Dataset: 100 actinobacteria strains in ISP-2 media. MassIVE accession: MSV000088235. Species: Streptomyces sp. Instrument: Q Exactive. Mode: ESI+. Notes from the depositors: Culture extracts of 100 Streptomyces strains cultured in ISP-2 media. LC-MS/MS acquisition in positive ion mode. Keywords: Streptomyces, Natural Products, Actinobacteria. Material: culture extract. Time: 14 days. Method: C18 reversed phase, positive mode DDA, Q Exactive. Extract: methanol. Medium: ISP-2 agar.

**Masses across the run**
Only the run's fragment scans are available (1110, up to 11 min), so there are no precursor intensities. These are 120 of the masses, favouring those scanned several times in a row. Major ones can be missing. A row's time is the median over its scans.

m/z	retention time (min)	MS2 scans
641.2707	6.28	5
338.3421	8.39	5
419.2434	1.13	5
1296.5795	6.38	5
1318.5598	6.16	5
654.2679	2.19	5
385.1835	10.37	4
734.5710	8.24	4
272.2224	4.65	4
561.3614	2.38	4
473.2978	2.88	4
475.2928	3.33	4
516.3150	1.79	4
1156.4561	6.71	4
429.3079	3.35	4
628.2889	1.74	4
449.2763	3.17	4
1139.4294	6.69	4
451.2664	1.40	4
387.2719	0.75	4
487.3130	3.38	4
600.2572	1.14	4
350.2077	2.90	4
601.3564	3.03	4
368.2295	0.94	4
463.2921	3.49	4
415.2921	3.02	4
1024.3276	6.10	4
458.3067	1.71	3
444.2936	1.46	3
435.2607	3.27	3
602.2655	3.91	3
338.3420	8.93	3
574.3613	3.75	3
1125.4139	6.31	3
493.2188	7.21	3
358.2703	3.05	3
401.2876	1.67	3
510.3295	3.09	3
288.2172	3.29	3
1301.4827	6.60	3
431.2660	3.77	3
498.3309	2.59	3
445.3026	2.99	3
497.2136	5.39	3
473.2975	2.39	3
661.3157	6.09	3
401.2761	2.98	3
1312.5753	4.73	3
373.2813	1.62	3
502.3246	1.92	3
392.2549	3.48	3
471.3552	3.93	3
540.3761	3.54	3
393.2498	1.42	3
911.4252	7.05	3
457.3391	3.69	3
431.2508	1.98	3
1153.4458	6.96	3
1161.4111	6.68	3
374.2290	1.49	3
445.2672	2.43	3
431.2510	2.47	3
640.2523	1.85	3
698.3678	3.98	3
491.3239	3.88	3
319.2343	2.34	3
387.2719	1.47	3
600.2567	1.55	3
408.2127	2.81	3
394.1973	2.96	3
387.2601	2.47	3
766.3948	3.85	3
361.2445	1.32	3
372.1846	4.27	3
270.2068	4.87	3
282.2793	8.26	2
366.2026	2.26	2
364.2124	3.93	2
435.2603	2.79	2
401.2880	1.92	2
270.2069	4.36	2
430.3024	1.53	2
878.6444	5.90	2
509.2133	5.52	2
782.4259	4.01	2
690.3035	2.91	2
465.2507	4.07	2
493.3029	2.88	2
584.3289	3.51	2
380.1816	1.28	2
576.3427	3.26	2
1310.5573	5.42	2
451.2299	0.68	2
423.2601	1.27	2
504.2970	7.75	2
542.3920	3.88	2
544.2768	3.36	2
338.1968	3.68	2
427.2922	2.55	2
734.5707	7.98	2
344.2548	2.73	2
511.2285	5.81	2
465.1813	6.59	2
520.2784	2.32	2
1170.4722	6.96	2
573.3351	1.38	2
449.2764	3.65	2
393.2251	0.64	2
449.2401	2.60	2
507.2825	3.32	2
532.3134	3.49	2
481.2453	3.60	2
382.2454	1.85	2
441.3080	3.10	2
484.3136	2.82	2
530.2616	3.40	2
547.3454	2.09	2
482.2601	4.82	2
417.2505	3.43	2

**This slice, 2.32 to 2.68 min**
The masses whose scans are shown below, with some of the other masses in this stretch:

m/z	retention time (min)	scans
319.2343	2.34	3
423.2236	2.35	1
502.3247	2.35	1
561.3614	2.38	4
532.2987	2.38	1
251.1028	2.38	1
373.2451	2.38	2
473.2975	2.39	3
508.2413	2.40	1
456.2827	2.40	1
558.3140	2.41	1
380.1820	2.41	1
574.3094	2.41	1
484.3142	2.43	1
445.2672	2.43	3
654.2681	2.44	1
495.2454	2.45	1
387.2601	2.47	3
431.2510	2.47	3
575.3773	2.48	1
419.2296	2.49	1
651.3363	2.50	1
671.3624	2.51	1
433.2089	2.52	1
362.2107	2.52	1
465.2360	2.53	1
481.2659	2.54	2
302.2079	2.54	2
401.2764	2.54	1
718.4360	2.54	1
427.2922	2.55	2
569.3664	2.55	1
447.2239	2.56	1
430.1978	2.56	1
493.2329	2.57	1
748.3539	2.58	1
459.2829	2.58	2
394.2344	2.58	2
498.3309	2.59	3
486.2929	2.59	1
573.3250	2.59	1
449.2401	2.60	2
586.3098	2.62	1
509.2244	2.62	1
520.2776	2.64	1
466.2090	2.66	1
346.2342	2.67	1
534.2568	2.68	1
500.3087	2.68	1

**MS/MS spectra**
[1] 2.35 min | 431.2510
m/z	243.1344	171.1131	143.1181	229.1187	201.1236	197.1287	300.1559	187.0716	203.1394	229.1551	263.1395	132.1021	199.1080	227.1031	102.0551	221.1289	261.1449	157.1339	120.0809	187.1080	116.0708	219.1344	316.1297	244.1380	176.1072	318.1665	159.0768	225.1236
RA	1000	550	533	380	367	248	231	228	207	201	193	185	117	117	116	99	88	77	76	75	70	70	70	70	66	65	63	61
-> Ion C19H35N4O7+, likely [M+H]+ of C19H34N4O7; structure open.
Assigned peaks: 102.0551 C4H8NO2+ | 116.0708 C5H10NO2+ | 120.0809 C8H10N+ | 132.1021 C6H14NO2+ | 143.1181 C7H15N2O+ | 157.1339 C8H17N2O+ | 159.0768 C6H11N2O3+ | 171.1131 C8H15N2O2+ | 176.1072 C11H14NO+ | 187.0716 C7H11N2O4+ | 187.1080 C8H15N2O3+ | 197.1287 C10H17N2O2+ | 199.1080 C9H15N2O3+ | 201.1236 C9H17N2O3+ | 203.1394 C9H19N2O3+ | 219.1344 C9H19N2O4+ | 221.1289 C12H17N2O2+ | 225.1236 C11H17N2O3+ | 227.1031 C10H15N2O4+ | 229.1187 C10H17N2O4+ | 229.1551 C11H21N2O3+ | 243.1344 C11H19N2O4+ | 261.1449 C11H21N2O5+ | 300.1559 C13H22N3O5+ | 318.1665 C13H24N3O6+

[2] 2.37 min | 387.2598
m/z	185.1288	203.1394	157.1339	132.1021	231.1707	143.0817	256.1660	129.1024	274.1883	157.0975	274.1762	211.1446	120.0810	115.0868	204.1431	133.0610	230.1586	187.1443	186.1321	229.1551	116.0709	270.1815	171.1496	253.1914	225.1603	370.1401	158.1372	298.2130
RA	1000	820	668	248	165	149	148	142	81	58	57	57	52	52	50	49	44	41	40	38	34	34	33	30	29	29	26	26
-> Ion C18H35N4O5+, likely [M+H]+ of C18H34N4O5; structure open.
Assigned peaks: 115.0868 C5H11N2O+ | 120.0810 C8H10N+ | 129.1024 C6H13N2O+ | 132.1021 C6H14NO2+ | 133.0610 C4H9N2O3+ | 143.0817 C6H11N2O2+ | 157.0975 C7H13N2O2+ | 157.1339 C8H17N2O+ | 185.1288 C9H17N2O2+ | 187.1443 C9H19N2O2+ | 203.1394 C9H19N2O3+ | 211.1446 C11H19N2O2+ | 231.1707 C11H23N2O3+ | 256.1660 C12H22N3O3+ | 274.1762 C12H24N3O4+

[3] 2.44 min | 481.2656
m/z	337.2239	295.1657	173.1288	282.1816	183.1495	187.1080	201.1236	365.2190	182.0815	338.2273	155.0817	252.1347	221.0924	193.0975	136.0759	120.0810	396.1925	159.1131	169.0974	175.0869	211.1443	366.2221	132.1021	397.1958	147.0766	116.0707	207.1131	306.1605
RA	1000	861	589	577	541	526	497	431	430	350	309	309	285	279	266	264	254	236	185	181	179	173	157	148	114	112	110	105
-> Formula candidates: C23H37N4O7+ 0.16. Fragments with one fitting formula: 173.1288 C8H17N2O2+, 169.0974 C8H13N2O2+, 159.1131 C7H15N2O2+, 155.0817 C7H11N2O2+, 147.0766 C5H11N2O3+, 136.0759 C8H10NO+, 132.1021 C6H14NO2+, 120.0810 C8H10N+, 116.0707 C5H10NO2+. Possible markers: 136.0759 (tyrosine immonium), 120.0810 (phenylalanine immonium).

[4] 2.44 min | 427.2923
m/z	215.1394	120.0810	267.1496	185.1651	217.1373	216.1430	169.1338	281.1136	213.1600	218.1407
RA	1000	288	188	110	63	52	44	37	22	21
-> Ion C21H39N4O5+, likely [M+H]+ of C21H38N4O5; structure open. Likely class: Polypeptides.
Assigned peaks: 120.0810 C8H10N+ | 169.1338 C9H17N2O+ | 185.1651 C10H21N2O+ | 215.1394 C10H19N2O3+

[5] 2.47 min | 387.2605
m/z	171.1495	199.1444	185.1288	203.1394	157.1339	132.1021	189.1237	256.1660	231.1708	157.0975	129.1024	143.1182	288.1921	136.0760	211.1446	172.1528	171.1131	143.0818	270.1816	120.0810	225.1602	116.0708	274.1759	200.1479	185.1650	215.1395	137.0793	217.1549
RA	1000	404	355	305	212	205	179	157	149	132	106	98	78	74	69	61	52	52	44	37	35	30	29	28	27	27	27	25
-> Ion C18H35N4O5+, likely [M+H]+ of C18H34N4O5; structure open.
Assigned peaks: 129.1024 C6H13N2O+ | 132.1021 C6H14NO2+ | 136.0760 C8H10NO+ | 143.0818 C6H11N2O2+ | 143.1182 C7H15N2O+ | 157.0975 C7H13N2O2+ | 157.1339 C8H17N2O+ | 171.1131 C8H15N2O2+ | 171.1495 C9H19N2O+ | 185.1288 C9H17N2O2+ | 189.1237 C8H17N2O3+ | 199.1444 C10H19N2O2+ | 203.1394 C9H19N2O3+ | 211.1446 C11H19N2O2+ | 231.1708 C11H23N2O3+ | 256.1660 C12H22N3O3+ | 270.1816 C13H24N3O3+ | 288.1921 C13H26N3O4+ loss of C5H9NO

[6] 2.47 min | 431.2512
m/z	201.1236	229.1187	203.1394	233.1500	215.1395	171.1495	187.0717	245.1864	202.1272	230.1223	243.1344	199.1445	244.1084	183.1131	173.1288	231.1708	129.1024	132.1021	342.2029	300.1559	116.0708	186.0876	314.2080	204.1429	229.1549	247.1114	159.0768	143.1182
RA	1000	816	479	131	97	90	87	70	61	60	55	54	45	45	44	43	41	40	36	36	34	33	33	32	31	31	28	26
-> Ion C19H35N4O7+, likely [M+H]+ of C19H34N4O7; structure open. A better scan would help confirm this.
Assigned peaks: 129.1024 C6H13N2O+ | 171.1495 C9H19N2O+ | 173.1288 C8H17N2O2+ | 183.1131 C9H15N2O2+ | 187.0717 C7H11N2O4+ | 199.1445 C10H19N2O2+ | 201.1236 C9H17N2O3+ | 203.1394 C9H19N2O3+ | 215.1395 C10H19N2O3+ | 229.1187 C10H17N2O4+ | 231.1708 C11H23N2O3+ | 233.1500 C10H21N2O4+ | 243.1344 C11H19N2O4+ | 245.1864 C12H25N2O3+

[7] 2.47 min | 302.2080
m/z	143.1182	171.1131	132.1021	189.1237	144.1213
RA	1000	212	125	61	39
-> Ion C14H28N3O4+, likely [M+H]+ of C14H27N3O4; structure open.
Candidates for C14H27N3O4 [M+H]+, with the chance of each: 0.07 Gly-Leu-Leu, CC(C)CC(NC(=O)C(CC(C)C)NC(=O)CN)C(=O)O | 0.06 Gly-Leu-Ile, CCC(C)C(NC(=O)C(CC(C)C)NC(=O)CN)C(=O)O | 0.05 CC(C)CC(N)C(=O)NCC(=O)NC(CC(C)C)C(=O)O | 0.82 none of these
Assigned peaks: 132.1021 C6H14NO2+ | 143.1182 C7H15N2O+ | 171.1131 C8H15N2O2+ | 189.1237 C8H17N2O3+

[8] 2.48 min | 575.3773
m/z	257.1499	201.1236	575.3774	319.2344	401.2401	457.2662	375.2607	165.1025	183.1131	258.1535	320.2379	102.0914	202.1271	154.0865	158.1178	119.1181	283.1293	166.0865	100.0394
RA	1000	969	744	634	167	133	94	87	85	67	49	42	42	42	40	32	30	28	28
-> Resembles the [M+H]+ spectrum of deferoxamine (CC(=O)N(O)CCCCCNC(=O)CCC(=O)N(O)CCCCCNC(=O)CCC(=O)N(O)CCCCCN, m/z 561.3606); the precursor differs by +CH2. (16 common, 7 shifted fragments) Formula C26H50N6O8, [M+H]+. Most simply one more CH2 (methylated form or homolog), position undetermined. The scaffold is a hypothesis.
Assigned peaks: 100.0394 C4H6NO2+ | 102.0914 C5H12NO+ | 119.1181 C5H15N2O+ | 154.0865 C8H12NO2+ | 158.1178 C8H16NO2+ | 165.1025 C9H13N2O+ | 166.0865 C9H12NO2+ | 183.1131 C9H15N2O2+ | 201.1236 C9H17N2O3+ | 257.1499 C12H21N2O4+ | 283.1293 C13H19N2O5+ | 319.2344 C14H31N4O4+ | 375.2607 C17H35N4O5+ | 401.2401 C18H33N4O6+ | 457.2662 C21H37N4O7+ | 575.3774 C26H51N6O8+ precursor

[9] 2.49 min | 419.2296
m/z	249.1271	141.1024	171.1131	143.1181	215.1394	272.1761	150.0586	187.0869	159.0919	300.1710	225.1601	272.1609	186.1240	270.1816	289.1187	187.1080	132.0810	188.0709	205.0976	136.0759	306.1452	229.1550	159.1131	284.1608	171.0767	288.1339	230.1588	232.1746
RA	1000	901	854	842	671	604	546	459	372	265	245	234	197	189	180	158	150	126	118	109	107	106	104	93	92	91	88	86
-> Ion C21H31N4O5+, likely [M+H]+ of C21H30N4O5; structure open.
Candidates for C21H30N4O5 [M+H]+, with the chance of each: 0.08 CCC(C)C(NC(=O)C(N)Cc1c[nH]c2ccccc12)C(=O)NC(C(=O)O)C(C)O | 0.07 CC(C)CC(NC(=O)C(N)Cc1c[nH]c2ccccc12)C(=O)NC(C(=O)O)C(C)O | 0.85 none of these
Assigned peaks: 132.0810 C9H10N+ | 136.0759 C8H10NO+ | 141.1024 C7H13N2O+ | 143.1181 C7H15N2O+ | 159.0919 C10H11N2+ | 159.1131 C7H15N2O2+ | 171.0767 C7H11N2O3+ | 171.1131 C8H15N2O2+ | 186.1240 C8H16N3O2+ | 187.0869 C11H11N2O+ | 187.1080 C8H15N2O3+ | 188.0709 C11H10NO2+ | 205.0976 C11H13N2O2+ | 215.1394 C10H19N2O3+ | 225.1601 C12H21N2O2+ | 229.1550 C11H21N2O3+ | 249.1271 C18H17O+ | 270.1816 C13H24N3O3+ | 272.1609 C12H22N3O4+ | 272.1761 C16H22N3O+ | 284.1608 C13H22N3O4+ | 288.1339 C15H18N3O3+ | 289.1187 C15H17N2O4+ | 300.1710 C17H22N3O2+ | 306.1452 C15H20N3O4+

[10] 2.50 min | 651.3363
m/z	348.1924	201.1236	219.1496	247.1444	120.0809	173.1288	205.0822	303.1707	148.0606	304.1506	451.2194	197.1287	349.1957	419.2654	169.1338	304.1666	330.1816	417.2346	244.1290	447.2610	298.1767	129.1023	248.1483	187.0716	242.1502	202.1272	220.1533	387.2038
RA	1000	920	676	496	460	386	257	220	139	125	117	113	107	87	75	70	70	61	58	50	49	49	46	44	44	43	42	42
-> Tentative composition C30H47N6O10+.
Candidates for C30H46N6O10 [M+H]+, with the chance of each: 0.06 CC(C)CC(NC(=O)C(CO)NC(=O)CNC(=O)C(CC(C)C)NC(=O)C(CC(=O)O)NC(=O)C(N)Cc1ccccc1)C(=O)O | 0.05 CC(C)C(NC(=O)CNC(=O)C(CCC(=O)O)NC(=O)C(Cc1ccccc1)NC(=O)C(NC(=O)C(N)C(C)O)C(C)C)C(=O)O (in silico) | 0.03 CC(C)C(NC(=O)CNC(=O)C(NC(=O)C(N)C(C)O)C(C)C)C(=O)NC(Cc1ccccc1)C(=O)NC(CCC(=O)O)C(=O)O (in silico) | 0.86 none of these
Assigned peaks: 120.0809 C8H10N+ | 129.1023 C6H13N2O+ | 148.0606 C5H10NO4+ | 169.1338 C9H17N2O+ | 173.1288 C8H17N2O2+ | 187.0716 C7H11N2O4+ | 197.1287 C10H17N2O2+ | 201.1236 C9H17N2O3+ | 205.0822 C7H13N2O5+ | 219.1496 C13H19N2O+ | 242.1502 C11H20N3O3+ | 244.1290 C10H18N3O4+ | 247.1444 C14H19N2O2+ | 298.1767 C14H24N3O4+ | 303.1707 C17H23N2O3+ | 304.1506 C12H22N3O6+ | 304.1666 C16H22N3O3+ | 330.1816 C18H24N3O3+ | 348.1924 C18H26N3O4+ | 387.2038 C20H27N4O4+ | 417.2346 C18H33N4O7+ | 447.2610 C23H35N4O5+ | 451.2194 C21H31N4O7+

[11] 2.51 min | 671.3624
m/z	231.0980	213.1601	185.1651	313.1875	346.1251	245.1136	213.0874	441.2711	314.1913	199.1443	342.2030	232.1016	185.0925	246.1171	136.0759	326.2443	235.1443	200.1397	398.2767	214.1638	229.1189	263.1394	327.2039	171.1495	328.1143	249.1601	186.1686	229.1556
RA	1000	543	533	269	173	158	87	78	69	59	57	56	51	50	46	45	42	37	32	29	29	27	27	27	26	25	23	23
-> Ion C30H51N6O11+, likely [M+H]+ of C30H50N6O11; structure open.
Assigned peaks: 136.0759 C8H10NO+ | 185.0925 C8H13N2O3+ | 185.1651 C10H21N2O+ | 199.1443 C10H19N2O2+ | 213.0874 C9H13N2O4+ | 213.1601 C11H21N2O2+ | 231.0980 C9H15N2O5+ | 235.1443 C13H19N2O2+ | 245.1136 C10H17N2O5+ | 313.1875 C14H25N4O4+ | 326.2443 C17H32N3O3+ | 342.2030 C16H28N3O5+ | 346.1251 C13H20N3O8+

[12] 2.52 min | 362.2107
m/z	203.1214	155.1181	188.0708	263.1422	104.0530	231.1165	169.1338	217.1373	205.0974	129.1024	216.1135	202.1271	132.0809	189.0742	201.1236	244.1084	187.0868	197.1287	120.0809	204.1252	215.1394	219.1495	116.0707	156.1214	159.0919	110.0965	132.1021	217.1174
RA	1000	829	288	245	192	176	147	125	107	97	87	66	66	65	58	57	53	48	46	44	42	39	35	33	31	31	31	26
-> Tentatively Met-Val-Leu, CSCCC(N)C(=O)NC(C(=O)NC(CC(C)C)C(=O)O)C(C)C or a related isomer (C16H31N3O4S, [M+H]+).
Assigned peaks: 104.0530 C4H10NS+ | 120.0809 C8H10N+ | 129.1024 C6H13N2O+ | 132.0809 C9H10N+ | 155.1181 C8H15N2O+ | 169.1338 C9H17N2O+ | 187.0868 C11H11N2O+ | 188.0708 C11H10NO2+ | 197.1287 C10H17N2O2+ | 201.1236 C9H17N2O3+ | 202.1271 C10H20NOS+ | 203.1214 C9H19N2OS+ | 215.1394 C10H19N2O3+ | 217.1373 C10H21N2OS+ | 231.1165 C10H19N2O2S+ | 263.1422 C11H23N2O3S+ loss of C5H9NO

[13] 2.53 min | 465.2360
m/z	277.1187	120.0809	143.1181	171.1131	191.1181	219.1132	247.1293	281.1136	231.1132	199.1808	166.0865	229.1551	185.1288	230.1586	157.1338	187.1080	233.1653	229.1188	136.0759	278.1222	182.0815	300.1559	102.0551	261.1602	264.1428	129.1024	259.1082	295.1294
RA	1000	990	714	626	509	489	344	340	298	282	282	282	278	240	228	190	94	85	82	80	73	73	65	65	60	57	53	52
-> Fragments with one fitting formula: 171.1131 C8H15N2O2+, 166.0865 C9H12NO2+, 157.1338 C8H17N2O+, 143.1181 C7H15N2O+, 136.0759 C8H10NO+, 129.1024 C6H13N2O+, 120.0809 C8H10N+, 102.0551 C4H8NO2+. Possible markers: 120.0809 (phenylalanine immonium).

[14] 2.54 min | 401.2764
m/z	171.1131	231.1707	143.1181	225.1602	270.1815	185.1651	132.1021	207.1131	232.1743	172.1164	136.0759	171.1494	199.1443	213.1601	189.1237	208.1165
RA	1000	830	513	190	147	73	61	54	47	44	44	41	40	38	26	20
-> Ion C19H37N4O5+, likely [M+H]+ of C19H36N4O5; structure open.
Assigned peaks: 132.1021 C6H14NO2+ | 136.0759 C8H10NO+ | 143.1181 C7H15N2O+ | 171.1131 C8H15N2O2+ | 171.1494 C9H19N2O+ | 185.1651 C10H21N2O+ | 199.1443 C10H19N2O2+ | 207.1131 C11H15N2O2+ | 225.1602 C12H21N2O2+ | 231.1707 C11H23N2O3+ | 270.1815 C13H24N3O3+

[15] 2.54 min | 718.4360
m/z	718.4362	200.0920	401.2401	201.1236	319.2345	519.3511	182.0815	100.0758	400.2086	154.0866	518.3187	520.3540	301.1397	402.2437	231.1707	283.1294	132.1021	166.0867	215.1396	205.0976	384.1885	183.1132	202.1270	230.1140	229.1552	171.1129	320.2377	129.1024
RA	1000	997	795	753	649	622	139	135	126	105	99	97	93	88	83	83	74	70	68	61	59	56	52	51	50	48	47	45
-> Ion C32H60N7O11+, likely [M+H]+ of C32H59N7O11; structure open.
Assigned peaks: 100.0758 C5H10NO+ | 129.1024 C6H13N2O+ | 132.1021 C6H14NO2+ | 154.0866 C8H12NO2+ | 166.0867 C9H12NO2+ | 171.1129 C8H15N2O2+ | 182.0815 C9H12NO3+ | 183.1132 C9H15N2O2+ | 200.0920 C9H14NO4+ | 201.1236 C9H17N2O3+ | 205.0976 C11H13N2O2+ | 215.1396 C10H19N2O3+ | 229.1552 C11H21N2O3+ | 230.1140 C9H16N3O4+ | 231.1707 C11H23N2O3+ | 283.1294 C13H19N2O5+ | 301.1397 C13H21N2O6+ | 319.2345 C14H31N4O4+ | 384.1885 C16H26N5O6+ | 400.2086 C18H30N3O7+ | 401.2401 C18H33N4O6+ | 518.3187 C23H44N5O8+ | 519.3511 C23H47N6O7+ | 718.4362 C32H60N7O11+ precursor

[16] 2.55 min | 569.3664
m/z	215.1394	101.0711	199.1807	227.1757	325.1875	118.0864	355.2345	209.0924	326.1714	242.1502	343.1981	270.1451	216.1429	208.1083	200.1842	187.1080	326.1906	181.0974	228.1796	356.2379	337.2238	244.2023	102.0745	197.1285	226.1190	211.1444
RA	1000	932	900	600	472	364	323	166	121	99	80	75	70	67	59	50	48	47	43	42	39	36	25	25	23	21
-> Ion C27H49N6O7+, likely [M+H]+ of C27H48N6O7; structure open. Likely class: Polypeptides.
Assigned peaks: 101.0711 C4H9N2O+ | 118.0864 C5H12NO2+ | 181.0974 C9H13N2O2+ | 187.1080 C8H15N2O3+ | 199.1807 C11H23N2O+ | 208.1083 C10H14N3O2+ | 209.0924 C10H13N2O3+ | 215.1394 C10H19N2O3+ | 227.1757 C12H23N2O2+ | 242.1502 C11H20N3O3+ | 270.1451 C12H20N3O4+ | 325.1875 C15H25N4O4+ | 326.1714 C15H24N3O5+ | 343.1981 C15H27N4O5+ | 355.2345 C17H31N4O4+

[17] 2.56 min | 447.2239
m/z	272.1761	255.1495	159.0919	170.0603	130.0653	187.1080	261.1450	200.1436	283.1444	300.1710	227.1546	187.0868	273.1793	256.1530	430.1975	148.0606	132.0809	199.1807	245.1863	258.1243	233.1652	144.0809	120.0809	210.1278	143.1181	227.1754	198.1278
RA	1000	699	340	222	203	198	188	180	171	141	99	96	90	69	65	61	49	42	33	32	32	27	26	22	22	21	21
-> Tentatively CC(C)CC(NC(=O)C(N)Cc1c[nH]c2ccccc12)C(=O)NC(CCC(=O)O)C(=O)O or a related isomer (C22H30N4O6, [M+H]+). Likely class: Polypeptides.
Candidates for C22H30N4O6 [M+H]+, with the chance of each: 0.26 CC(C)CC(NC(=O)C(N)Cc1c[nH]c2ccccc12)C(=O)NC(CCC(=O)O)C(=O)O | 0.07 CCC(C)C(NC(=O)C(N)Cc1c[nH]c2ccccc12)C(=O)NC(CCC(=O)O)C(=O)O | 0.67 none of these
Assigned peaks: 130.0653 C9H8N+ | 132.0809 C9H10N+ | 148.0606 C5H10NO4+ | 159.0919 C10H11N2+ | 170.0603 C11H8NO+ | 187.0868 C11H11N2O+ | 187.1080 C8H15N2O3+ | 199.1807 C11H23N2O+ | 200.1436 C14H18N+ | 227.1546 C15H19N2+ | 255.1495 C16H19N2O+ | 261.1450 C11H21N2O5+ | 272.1761 C16H22N3O+ | 283.1444 C17H19N2O2+ | 300.1710 C17H22N3O2+ | 430.1975 C22H28N3O6+ loss of NH3

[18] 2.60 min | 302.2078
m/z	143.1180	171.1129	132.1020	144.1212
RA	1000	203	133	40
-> Ion C14H28N3O4+, likely [M+H]+ of C14H27N3O4; structure open.
Candidates for C14H27N3O4 [M+H]+, with the chance of each: 0.07 Gly-Leu-Leu, CC(C)CC(NC(=O)C(CC(C)C)NC(=O)CN)C(=O)O | 0.06 Gly-Leu-Ile, CCC(C)C(NC(=O)C(CC(C)C)NC(=O)CN)C(=O)O | 0.05 CC(C)CC(N)C(=O)NCC(=O)NC(CC(C)C)C(=O)O | 0.82 none of these
Assigned peaks: 132.1020 C6H14NO2+ | 143.1180 C7H15N2O+ | 171.1129 C8H15N2O2+

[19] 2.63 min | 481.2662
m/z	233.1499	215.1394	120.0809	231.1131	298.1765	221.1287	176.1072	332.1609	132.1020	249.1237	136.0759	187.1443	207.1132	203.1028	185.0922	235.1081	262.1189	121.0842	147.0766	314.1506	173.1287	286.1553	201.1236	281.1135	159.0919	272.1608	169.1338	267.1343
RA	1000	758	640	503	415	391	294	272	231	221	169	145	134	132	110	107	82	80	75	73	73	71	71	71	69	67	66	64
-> Formula candidates: C23H37N4O7+ 0.38. Fragments with one fitting formula: 173.1287 C8H17N2O2+, 169.1338 C9H17N2O+, 159.0919 C10H11N2+, 147.0766 C5H11N2O3+, 136.0759 C8H10NO+, 132.1020 C6H14NO2+, 120.0809 C8H10N+. Possible markers: 136.0759 (tyrosine immonium), 120.0809 (phenylalanine immonium).

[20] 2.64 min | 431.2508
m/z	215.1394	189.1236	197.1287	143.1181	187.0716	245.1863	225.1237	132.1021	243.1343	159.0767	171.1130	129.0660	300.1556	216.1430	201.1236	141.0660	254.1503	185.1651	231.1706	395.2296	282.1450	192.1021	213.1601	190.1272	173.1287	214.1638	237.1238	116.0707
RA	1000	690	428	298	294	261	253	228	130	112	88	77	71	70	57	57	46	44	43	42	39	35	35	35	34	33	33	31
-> Ion C19H35N4O7+, likely [M+H]+ of C19H34N4O7; structure open.
Assigned peaks: 129.0660 C5H9N2O2+ | 132.1021 C6H14NO2+ | 141.0660 C6H9N2O2+ | 143.1181 C7H15N2O+ | 159.0767 C6H11N2O3+ | 171.1130 C8H15N2O2+ | 185.1651 C10H21N2O+ | 187.0716 C7H11N2O4+ | 189.1236 C8H17N2O3+ | 197.1287 C10H17N2O2+ | 201.1236 C9H17N2O3+ | 215.1394 C10H19N2O3+ | 225.1237 C11H17N2O3+ | 231.1706 C11H23N2O3+ | 243.1343 C11H19N2O4+ | 245.1863 C12H25N2O3+ | 254.1503 C12H20N3O3+ | 300.1556 C13H22N3O5+ | 395.2296 C19H31N4O5+ loss of 2 H2O

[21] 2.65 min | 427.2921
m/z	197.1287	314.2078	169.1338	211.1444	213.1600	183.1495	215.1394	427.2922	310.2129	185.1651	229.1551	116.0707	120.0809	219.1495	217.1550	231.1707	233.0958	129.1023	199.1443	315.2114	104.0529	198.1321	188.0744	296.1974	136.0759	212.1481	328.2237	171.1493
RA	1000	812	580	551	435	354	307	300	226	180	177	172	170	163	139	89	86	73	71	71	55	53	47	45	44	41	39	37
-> Ion C21H39N4O5+, likely [M+H]+ of C21H38N4O5; structure open. Likely class: Polypeptides.
Candidates for C21H38N4O5 [M+H]+, with the chance of each: 0.08 CCC(C)C(N)C(=O)N1CCCC1C(=O)NC(C(=O)NC(C(=O)O)C(C)C)C(C)C (in silico) | 0.07 CC(C)CC(N)C(=O)N1CCCC1C(=O)NC(C(=O)NC(C(=O)O)C(C)C)C(C)C (in silico) | 0.85 none of these
Assigned peaks: 116.0707 C5H10NO2+ | 120.0809 C8H10N+ | 129.1023 C6H13N2O+ | 136.0759 C8H10NO+ | 169.1338 C9H17N2O+ | 183.1495 C10H19N2O+ | 185.1651 C10H21N2O+ | 197.1287 C10H17N2O2+ | 199.1443 C10H19N2O2+ | 211.1444 C11H19N2O2+ | 213.1600 C11H21N2O2+ | 215.1394 C10H19N2O3+ | 217.1550 C10H21N2O3+ | 219.1495 C13H19N2O+ | 229.1551 C11H21N2O3+ | 231.1707 C11H23N2O3+ | 233.0958 C17H13O+ | 296.1974 C15H26N3O3+ | 310.2129 C16H28N3O3+ | 314.2078 C15H28N3O4+ | 427.2922 C21H39N4O5+ precursor

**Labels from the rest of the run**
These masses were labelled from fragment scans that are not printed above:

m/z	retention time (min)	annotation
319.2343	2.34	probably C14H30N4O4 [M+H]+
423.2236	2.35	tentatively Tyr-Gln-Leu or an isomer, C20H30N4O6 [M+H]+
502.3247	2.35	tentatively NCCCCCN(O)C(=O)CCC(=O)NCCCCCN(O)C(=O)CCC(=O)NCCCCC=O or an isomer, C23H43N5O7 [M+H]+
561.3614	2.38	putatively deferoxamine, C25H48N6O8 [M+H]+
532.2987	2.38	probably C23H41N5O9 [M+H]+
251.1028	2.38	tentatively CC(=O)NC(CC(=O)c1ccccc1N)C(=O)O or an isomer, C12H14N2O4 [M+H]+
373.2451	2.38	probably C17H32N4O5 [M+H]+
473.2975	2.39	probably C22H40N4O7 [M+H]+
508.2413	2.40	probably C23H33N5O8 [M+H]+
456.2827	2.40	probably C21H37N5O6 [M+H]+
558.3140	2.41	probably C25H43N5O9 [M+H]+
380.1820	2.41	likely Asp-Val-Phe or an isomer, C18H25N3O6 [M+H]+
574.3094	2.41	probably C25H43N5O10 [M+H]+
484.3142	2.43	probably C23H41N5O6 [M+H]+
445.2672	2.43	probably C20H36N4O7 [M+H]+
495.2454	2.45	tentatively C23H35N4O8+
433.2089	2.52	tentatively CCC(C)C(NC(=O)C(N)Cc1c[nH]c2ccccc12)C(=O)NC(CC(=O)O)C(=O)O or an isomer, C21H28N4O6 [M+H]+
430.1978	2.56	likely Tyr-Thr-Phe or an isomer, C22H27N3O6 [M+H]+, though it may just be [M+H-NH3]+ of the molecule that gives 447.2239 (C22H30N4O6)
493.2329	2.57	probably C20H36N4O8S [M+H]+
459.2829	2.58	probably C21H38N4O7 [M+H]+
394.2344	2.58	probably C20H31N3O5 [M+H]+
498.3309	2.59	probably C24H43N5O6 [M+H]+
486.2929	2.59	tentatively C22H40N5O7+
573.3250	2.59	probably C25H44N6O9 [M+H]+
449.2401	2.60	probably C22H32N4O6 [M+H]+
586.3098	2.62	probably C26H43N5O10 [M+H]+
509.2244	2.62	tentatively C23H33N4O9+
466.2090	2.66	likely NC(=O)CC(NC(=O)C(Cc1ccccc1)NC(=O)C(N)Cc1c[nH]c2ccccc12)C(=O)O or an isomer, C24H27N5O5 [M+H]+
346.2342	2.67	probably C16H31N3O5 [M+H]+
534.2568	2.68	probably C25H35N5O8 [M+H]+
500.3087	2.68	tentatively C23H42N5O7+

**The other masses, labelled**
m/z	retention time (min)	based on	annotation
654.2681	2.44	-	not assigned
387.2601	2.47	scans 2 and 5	probably C18H34N4O5 [M+H]+
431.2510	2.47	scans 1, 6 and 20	probably C19H34N4O7 [M+H]+
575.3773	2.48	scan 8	probably C26H50N6O8 [M+H]+
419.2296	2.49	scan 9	probably C21H30N4O5 [M+H]+
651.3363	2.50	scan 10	tentatively C30H47N6O10+
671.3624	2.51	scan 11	probably C30H50N6O11 [M+H]+
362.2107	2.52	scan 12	tentatively Met-Val-Leu or an isomer, C16H31N3O4S [M+H]+
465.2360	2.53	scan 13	not assigned
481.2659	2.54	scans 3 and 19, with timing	probably [M+Na]+ of the molecule that gives 459.2829 (C21H38N4O7)
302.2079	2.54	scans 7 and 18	probably C14H27N3O4 [M+H]+
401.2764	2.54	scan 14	probably C19H36N4O5 [M+H]+
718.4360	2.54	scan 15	probably C32H59N7O11 [M+H]+
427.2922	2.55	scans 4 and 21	probably C21H38N4O5 [M+H]+
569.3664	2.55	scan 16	probably C27H48N6O7 [M+H]+
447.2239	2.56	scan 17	tentatively CC(C)CC(NC(=O)C(N)Cc1c[nH]c2ccccc12)C(=O)NC(CCC(=O)O)C(=O)O or an isomer, C22H30N4O6 [M+H]+
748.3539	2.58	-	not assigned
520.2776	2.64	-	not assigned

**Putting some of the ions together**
- At 2.58 min, 2 masses probably come from one molecule, C21H38N4O7: 459.2829 [M+H]+ and 481.2659 [M+Na]+.